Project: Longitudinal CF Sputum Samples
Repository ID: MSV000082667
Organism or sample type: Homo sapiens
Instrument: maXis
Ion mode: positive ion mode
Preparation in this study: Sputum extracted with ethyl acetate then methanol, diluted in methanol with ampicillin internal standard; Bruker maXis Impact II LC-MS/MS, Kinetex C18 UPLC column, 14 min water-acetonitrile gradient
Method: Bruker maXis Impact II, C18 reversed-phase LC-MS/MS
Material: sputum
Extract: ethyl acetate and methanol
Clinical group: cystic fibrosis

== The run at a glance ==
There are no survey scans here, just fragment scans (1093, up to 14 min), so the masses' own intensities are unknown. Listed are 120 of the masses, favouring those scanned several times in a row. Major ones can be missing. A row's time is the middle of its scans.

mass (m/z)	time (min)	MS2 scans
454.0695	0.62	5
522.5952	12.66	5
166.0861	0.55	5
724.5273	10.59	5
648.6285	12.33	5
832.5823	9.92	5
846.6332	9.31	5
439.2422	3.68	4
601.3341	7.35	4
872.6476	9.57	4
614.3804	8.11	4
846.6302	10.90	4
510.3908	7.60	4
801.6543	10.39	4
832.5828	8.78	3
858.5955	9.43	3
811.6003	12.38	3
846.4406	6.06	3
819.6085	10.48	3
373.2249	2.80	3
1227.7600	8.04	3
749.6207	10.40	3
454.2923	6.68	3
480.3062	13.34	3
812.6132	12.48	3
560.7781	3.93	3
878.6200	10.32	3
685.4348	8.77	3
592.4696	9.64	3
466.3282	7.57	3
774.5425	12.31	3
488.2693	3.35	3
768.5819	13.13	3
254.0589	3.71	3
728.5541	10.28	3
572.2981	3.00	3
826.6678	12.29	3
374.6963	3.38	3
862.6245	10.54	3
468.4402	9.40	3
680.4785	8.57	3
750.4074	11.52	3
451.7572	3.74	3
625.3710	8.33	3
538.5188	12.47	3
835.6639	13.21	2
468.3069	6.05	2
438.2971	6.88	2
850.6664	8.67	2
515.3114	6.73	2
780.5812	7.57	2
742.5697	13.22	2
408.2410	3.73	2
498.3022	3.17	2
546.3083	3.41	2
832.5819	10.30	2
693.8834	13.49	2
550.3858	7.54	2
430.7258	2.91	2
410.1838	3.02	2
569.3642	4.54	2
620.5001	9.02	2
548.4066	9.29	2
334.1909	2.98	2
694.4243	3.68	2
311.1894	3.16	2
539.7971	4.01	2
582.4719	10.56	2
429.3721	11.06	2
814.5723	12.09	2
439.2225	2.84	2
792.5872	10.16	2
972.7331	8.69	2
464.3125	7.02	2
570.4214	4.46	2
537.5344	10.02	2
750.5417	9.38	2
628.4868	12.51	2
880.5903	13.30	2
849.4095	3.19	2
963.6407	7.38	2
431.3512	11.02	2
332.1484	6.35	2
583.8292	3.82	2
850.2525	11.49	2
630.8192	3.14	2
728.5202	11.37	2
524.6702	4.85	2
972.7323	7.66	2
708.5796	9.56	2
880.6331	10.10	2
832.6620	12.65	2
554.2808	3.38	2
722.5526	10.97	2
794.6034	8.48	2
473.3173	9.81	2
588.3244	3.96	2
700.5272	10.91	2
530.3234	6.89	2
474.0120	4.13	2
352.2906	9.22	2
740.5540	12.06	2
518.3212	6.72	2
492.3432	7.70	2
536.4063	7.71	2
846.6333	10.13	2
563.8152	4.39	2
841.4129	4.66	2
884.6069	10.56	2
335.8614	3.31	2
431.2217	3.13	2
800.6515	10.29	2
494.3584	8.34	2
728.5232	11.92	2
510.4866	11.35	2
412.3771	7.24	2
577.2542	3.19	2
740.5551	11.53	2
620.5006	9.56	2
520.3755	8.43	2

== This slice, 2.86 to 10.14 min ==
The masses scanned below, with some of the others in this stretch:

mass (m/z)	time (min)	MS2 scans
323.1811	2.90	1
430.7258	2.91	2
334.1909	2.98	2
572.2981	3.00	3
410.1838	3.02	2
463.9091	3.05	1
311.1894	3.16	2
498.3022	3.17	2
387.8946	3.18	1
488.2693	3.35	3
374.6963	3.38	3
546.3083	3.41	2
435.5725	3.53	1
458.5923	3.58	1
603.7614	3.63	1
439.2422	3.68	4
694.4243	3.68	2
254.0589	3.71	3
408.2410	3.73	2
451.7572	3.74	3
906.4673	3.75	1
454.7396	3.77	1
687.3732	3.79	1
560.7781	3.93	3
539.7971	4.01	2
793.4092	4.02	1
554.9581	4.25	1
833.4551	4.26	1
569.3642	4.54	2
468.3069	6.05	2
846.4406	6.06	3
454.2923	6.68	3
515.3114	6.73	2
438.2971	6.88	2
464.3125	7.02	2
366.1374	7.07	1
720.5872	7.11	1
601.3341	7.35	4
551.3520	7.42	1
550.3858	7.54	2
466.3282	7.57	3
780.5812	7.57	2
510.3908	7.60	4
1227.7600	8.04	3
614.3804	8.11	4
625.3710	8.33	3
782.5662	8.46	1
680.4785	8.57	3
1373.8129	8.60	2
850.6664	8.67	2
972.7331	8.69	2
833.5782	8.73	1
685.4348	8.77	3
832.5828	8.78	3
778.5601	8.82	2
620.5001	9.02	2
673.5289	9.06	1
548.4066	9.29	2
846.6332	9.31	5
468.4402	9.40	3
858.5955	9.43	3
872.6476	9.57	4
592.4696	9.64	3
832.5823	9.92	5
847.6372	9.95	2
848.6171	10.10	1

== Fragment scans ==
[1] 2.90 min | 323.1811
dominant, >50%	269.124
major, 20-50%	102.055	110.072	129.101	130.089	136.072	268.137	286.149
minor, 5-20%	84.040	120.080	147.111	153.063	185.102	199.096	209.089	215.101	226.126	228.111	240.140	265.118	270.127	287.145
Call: By mass alone: 120.080 C8H10N+, 102.055 C4H8NO2+. Formula: undetermined. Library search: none.

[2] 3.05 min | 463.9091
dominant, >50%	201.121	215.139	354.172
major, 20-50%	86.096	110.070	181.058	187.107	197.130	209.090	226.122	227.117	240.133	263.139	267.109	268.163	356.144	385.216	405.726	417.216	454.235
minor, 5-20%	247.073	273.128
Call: By mass alone: 86.096 C5H12N+. Formula: undetermined. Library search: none.

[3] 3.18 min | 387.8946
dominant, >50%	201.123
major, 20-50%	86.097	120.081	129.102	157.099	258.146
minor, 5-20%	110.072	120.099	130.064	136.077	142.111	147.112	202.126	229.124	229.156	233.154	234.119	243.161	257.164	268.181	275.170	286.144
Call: By mass alone: 147.112 C6H15N2O2+, 130.064 C9H8N+, 129.102 C6H13N2O+, 120.081 C8H10N+, 86.097 C5H12N+. Formula: undetermined. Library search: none.

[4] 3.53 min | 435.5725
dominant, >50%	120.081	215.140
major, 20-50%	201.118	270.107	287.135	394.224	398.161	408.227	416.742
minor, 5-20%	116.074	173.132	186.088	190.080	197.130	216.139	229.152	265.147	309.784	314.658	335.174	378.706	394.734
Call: By mass alone: 173.132 C13H17+, 120.081 C8H10N+. Formula: undetermined. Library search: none.

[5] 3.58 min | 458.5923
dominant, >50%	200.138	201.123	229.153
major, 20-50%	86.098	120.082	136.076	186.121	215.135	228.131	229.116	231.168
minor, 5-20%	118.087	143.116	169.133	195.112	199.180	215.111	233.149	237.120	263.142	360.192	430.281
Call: By mass alone: 169.133 C9H17N2O+, 136.076 C8H10NO+. Formula: undetermined. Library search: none.

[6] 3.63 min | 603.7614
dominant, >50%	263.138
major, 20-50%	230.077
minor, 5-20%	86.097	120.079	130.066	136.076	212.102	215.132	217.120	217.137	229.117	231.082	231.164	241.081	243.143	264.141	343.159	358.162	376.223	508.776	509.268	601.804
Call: By mass alone: 136.076 C8H10NO+, 86.097 C5H12N+. Formula: undetermined. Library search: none.

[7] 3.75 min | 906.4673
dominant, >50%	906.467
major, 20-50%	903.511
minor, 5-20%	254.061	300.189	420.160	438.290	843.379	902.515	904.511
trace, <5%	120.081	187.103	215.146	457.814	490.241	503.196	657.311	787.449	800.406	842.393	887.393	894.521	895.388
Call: By mass alone: 120.081 C8H10N+. Formula: undetermined. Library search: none.

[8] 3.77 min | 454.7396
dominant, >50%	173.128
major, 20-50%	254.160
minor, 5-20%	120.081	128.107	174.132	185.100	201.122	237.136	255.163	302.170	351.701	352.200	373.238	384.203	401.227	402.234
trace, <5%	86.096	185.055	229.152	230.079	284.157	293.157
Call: By mass alone: 173.128 C8H17N2O2+, 128.107 C7H14NO+, 120.081 C8H10N+. Formula: undetermined. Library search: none.

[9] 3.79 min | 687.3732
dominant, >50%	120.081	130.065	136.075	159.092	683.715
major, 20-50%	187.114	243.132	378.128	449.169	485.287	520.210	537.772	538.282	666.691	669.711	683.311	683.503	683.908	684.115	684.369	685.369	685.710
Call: Best ion formula, uncertain: C39H51N4O7+.

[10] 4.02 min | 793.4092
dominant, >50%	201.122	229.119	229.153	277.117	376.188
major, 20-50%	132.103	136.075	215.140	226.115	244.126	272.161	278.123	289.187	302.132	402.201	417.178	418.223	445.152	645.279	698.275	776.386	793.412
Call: By mass alone: 136.075 C8H10NO+. Formula: undetermined. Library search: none.

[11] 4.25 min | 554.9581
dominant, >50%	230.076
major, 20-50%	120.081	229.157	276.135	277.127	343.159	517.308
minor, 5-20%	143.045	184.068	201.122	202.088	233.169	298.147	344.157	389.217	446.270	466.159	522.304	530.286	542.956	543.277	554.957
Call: By mass alone: 143.045 C5H7N2O3+, 120.081 C8H10N+. Formula: undetermined. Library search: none.

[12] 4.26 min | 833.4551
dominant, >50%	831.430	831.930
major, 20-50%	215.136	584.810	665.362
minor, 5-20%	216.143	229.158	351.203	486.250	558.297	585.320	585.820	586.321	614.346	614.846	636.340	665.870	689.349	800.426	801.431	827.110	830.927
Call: Losses from the precursor: CH4O to 801.431. Formula: undetermined. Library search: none.

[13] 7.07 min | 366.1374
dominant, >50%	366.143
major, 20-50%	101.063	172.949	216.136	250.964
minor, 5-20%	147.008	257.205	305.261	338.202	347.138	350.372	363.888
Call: Best ion formula, uncertain: C14H24NO10+. Possibly formed in the source.

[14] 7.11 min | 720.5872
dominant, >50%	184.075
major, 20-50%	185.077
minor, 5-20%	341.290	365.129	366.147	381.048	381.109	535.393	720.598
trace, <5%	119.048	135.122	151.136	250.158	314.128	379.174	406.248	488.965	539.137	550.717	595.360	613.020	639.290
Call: Probably PC O-32:0, C40H82NO7P, as [M+H]+. Confidence 0.75.
Annotated peaks:
  m/z 250.158 C18H20N+
  m/z 119.048 C8H7O+

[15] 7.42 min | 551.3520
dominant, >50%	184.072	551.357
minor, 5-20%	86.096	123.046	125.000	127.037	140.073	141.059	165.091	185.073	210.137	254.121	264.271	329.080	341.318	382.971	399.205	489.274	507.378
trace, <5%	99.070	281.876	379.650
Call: By mass alone: 165.091 C10H13O2+, 86.096 C5H12N+. Formula: undetermined. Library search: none.

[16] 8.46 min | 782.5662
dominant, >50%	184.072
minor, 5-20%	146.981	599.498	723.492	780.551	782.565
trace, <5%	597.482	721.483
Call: Best ion formula, uncertain: C44H81NO8P+. Confidence 0.70.
Annotated peaks:
  m/z 782.565 precursor
  m/z 723.492 C41H72O8P+ loss of C3H9N

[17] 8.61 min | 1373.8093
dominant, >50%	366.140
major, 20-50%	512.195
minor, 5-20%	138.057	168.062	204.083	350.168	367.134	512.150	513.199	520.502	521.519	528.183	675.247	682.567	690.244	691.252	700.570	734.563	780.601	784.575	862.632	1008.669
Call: Best ion formula, uncertain: C66H121N2O27+. Confidence 0.71.
Annotated peaks:
  m/z 512.195 C20H34NO14+
  m/z 367.134 C13H23N2O10+
  m/z 366.140 C14H24NO10+
Chance of each structure for C66H120N2O27 [M+H]+:
  Fuc-GA1 d20:1/14:0, CCCCCCCCCCCCCCCC=CC(O)C(COC1OC(CO)C(OC2OC(CO)C(OC3OC(CO)C(O)C(OC4OC(CO)C(O)C(O)C4OC4OC(C)C(O)C(O)C4O)C3NC(C)=O)C(O)C2O)C(O)C1O)NC(=O)CCCCCCCCCCCCC, p=0.04
  CCCCCCCCCCCCCC=CC(O)C(COC1OC(CO)C(OC2OC(CO)C(OC3OC(CO)C(O)C(OC4OC(CO)C(O)C(O)C4OC4OC(C)C(O)C(O)C4O)C3NC(C)=O)C(O)C2O)C(O)C1O)NC(=O)CCCCCCCCCCCCCCC, p=0.04
  Fuc-GA1 d18:0/16:1, CCCCCCCCCC=CCCCCC(=O)NC(COC1OC(CO)C(OC2OC(CO)C(OC3OC(CO)C(O)C(OC4OC(CO)C(O)C(O)C4OC4OC(C)C(O)C(O)C4O)C3NC(C)=O)C(O)C2O)C(O)C1O)C(O)CCCCCCCCCCCCCCC, p=0.04
  CCCCCCCCCCCCCC=CC(O)C(COC1OC(CO)C(OC2OC(CO)C(O)C(OC3OC(CO)C(OC4OC(CO)C(O)C(O)C4OC4OC(C)C(O)C(O)C4O)C(O)C3NC(C)=O)C2O)C(O)C1O)NC(=O)CCCCCCCCCCCCCCC, p=0.03
  Fuc-GA1 d20:0/14:1, CCCCC=CCCCCCCCC(=O)NC(COC1OC(CO)C(OC2OC(CO)C(OC3OC(CO)C(O)C(OC4OC(CO)C(O)C(O)C4OC4OC(C)C(O)C(O)C4O)C3NC(C)=O)C(O)C2O)C(O)C1O)C(O)CCCCCCCCCCCCCCCCC, p=0.03
  other, p=0.82

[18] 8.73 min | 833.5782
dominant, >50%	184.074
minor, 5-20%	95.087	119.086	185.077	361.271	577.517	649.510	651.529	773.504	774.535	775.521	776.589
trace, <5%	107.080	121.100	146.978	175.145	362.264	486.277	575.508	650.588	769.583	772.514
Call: Best ion formula, uncertain: C47H82N2O8P+.
Annotated peaks:
  m/z 650.588 C44H76NO2+ loss of C3H6NO6P
  m/z 577.517 C37H69O4+
  m/z 361.271 C23H37O3+
  m/z 121.100 C9H13+
  m/z 119.086 C9H11+

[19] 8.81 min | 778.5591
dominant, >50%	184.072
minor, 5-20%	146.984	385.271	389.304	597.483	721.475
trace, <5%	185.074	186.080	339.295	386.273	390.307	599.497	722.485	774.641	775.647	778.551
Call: Best ion formula, uncertain: C41H81NO10P+. This spectrum alone may not be enough to confirm it. Confidence 0.57.
Annotated peaks:
  m/z 778.551 precursor
  m/z 597.483 C32H70O7P+ loss of C9H11NO3
  m/z 389.304 C25H41O3+
  m/z 385.271 C18H42O6P+
  m/z 146.984 C4H4O4P+

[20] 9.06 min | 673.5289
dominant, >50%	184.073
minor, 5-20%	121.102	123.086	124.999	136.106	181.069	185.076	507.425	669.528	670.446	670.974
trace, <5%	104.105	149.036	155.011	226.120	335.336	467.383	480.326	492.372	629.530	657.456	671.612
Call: SM 32:2;O2, C37H73N2O6P, [M+H]+; sphingomyelin by its class-specific fragments.
Annotated peaks:
  m/z 226.120 C8H21NO4P+
  m/z 149.036 C5H10O3P+

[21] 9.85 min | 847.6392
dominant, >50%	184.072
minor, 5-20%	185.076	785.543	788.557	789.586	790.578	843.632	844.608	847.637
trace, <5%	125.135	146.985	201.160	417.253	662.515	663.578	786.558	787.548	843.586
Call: A weak lead: PC O-42:7, C50H88NO7P, [M+H]+. The selected precursor is its M+1 isotope peak. Confidence 0.58.

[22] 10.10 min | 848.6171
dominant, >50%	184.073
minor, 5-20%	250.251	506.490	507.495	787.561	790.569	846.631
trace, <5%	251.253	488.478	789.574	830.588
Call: Best ion formula, uncertain: C49H87NO8P+. This scan alone may not settle the call. Confidence 0.73.
Annotated peaks:
  m/z 790.569 C46H81NO7P+ loss of C3H6O
  m/z 787.561 C47H80O7P+ loss of C2H7NO
  m/z 506.490 C33H64NO2+
  m/z 250.251 C17H32N+

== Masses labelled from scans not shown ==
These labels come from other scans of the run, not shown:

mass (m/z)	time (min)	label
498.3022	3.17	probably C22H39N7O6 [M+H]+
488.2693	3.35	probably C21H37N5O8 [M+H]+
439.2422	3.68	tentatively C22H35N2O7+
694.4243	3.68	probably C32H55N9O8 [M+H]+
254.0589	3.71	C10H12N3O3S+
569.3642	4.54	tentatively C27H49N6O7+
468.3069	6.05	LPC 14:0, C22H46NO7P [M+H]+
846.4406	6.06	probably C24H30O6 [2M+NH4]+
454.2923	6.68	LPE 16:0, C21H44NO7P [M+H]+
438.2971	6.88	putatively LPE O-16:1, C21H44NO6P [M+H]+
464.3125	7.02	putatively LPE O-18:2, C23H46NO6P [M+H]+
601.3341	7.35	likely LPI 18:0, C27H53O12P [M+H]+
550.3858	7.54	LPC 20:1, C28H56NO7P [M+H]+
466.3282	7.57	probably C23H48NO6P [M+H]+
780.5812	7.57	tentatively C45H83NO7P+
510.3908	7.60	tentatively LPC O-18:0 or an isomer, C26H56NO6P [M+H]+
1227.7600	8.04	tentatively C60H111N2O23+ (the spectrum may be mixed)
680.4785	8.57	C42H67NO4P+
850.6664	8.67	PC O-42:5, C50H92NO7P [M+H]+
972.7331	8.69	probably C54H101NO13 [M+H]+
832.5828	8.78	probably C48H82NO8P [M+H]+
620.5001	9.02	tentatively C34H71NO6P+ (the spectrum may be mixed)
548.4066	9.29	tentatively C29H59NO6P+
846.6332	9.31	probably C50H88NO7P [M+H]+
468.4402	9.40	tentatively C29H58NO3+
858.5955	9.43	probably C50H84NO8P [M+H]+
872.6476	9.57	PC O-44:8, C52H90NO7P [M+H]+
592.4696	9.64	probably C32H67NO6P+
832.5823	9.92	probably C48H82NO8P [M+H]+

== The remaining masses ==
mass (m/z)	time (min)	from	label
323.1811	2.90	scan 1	unknown
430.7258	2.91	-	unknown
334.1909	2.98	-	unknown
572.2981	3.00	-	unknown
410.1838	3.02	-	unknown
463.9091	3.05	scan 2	unknown
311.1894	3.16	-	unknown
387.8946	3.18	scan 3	unknown
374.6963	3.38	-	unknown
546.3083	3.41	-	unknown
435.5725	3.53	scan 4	unknown
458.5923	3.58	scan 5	unknown
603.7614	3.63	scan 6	unknown
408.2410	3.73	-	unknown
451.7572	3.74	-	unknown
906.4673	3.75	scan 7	unknown
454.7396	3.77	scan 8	unknown
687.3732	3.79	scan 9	tentatively C39H51N4O7+
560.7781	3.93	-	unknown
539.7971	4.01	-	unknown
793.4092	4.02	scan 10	unknown
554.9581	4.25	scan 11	unknown
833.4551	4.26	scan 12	unknown
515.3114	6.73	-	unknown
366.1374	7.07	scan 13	tentatively C14H24NO10+
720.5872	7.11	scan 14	likely PC O-32:0, C40H82NO7P [M+H]+
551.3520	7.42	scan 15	unknown
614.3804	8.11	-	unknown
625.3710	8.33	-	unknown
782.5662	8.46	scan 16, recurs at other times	tentatively C44H81NO8P+ (perhaps background, or a peak's tail)
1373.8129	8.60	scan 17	tentatively C66H121N2O27+
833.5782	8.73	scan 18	tentatively C47H82N2O8P+
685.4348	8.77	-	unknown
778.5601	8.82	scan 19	tentatively C41H81NO10P+
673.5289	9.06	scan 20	SM 32:2;O2, C37H73N2O6P [M+H]+
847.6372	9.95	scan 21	perhaps an isotope peak of C50H89NO7P+
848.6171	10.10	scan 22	tentatively C49H87NO8P+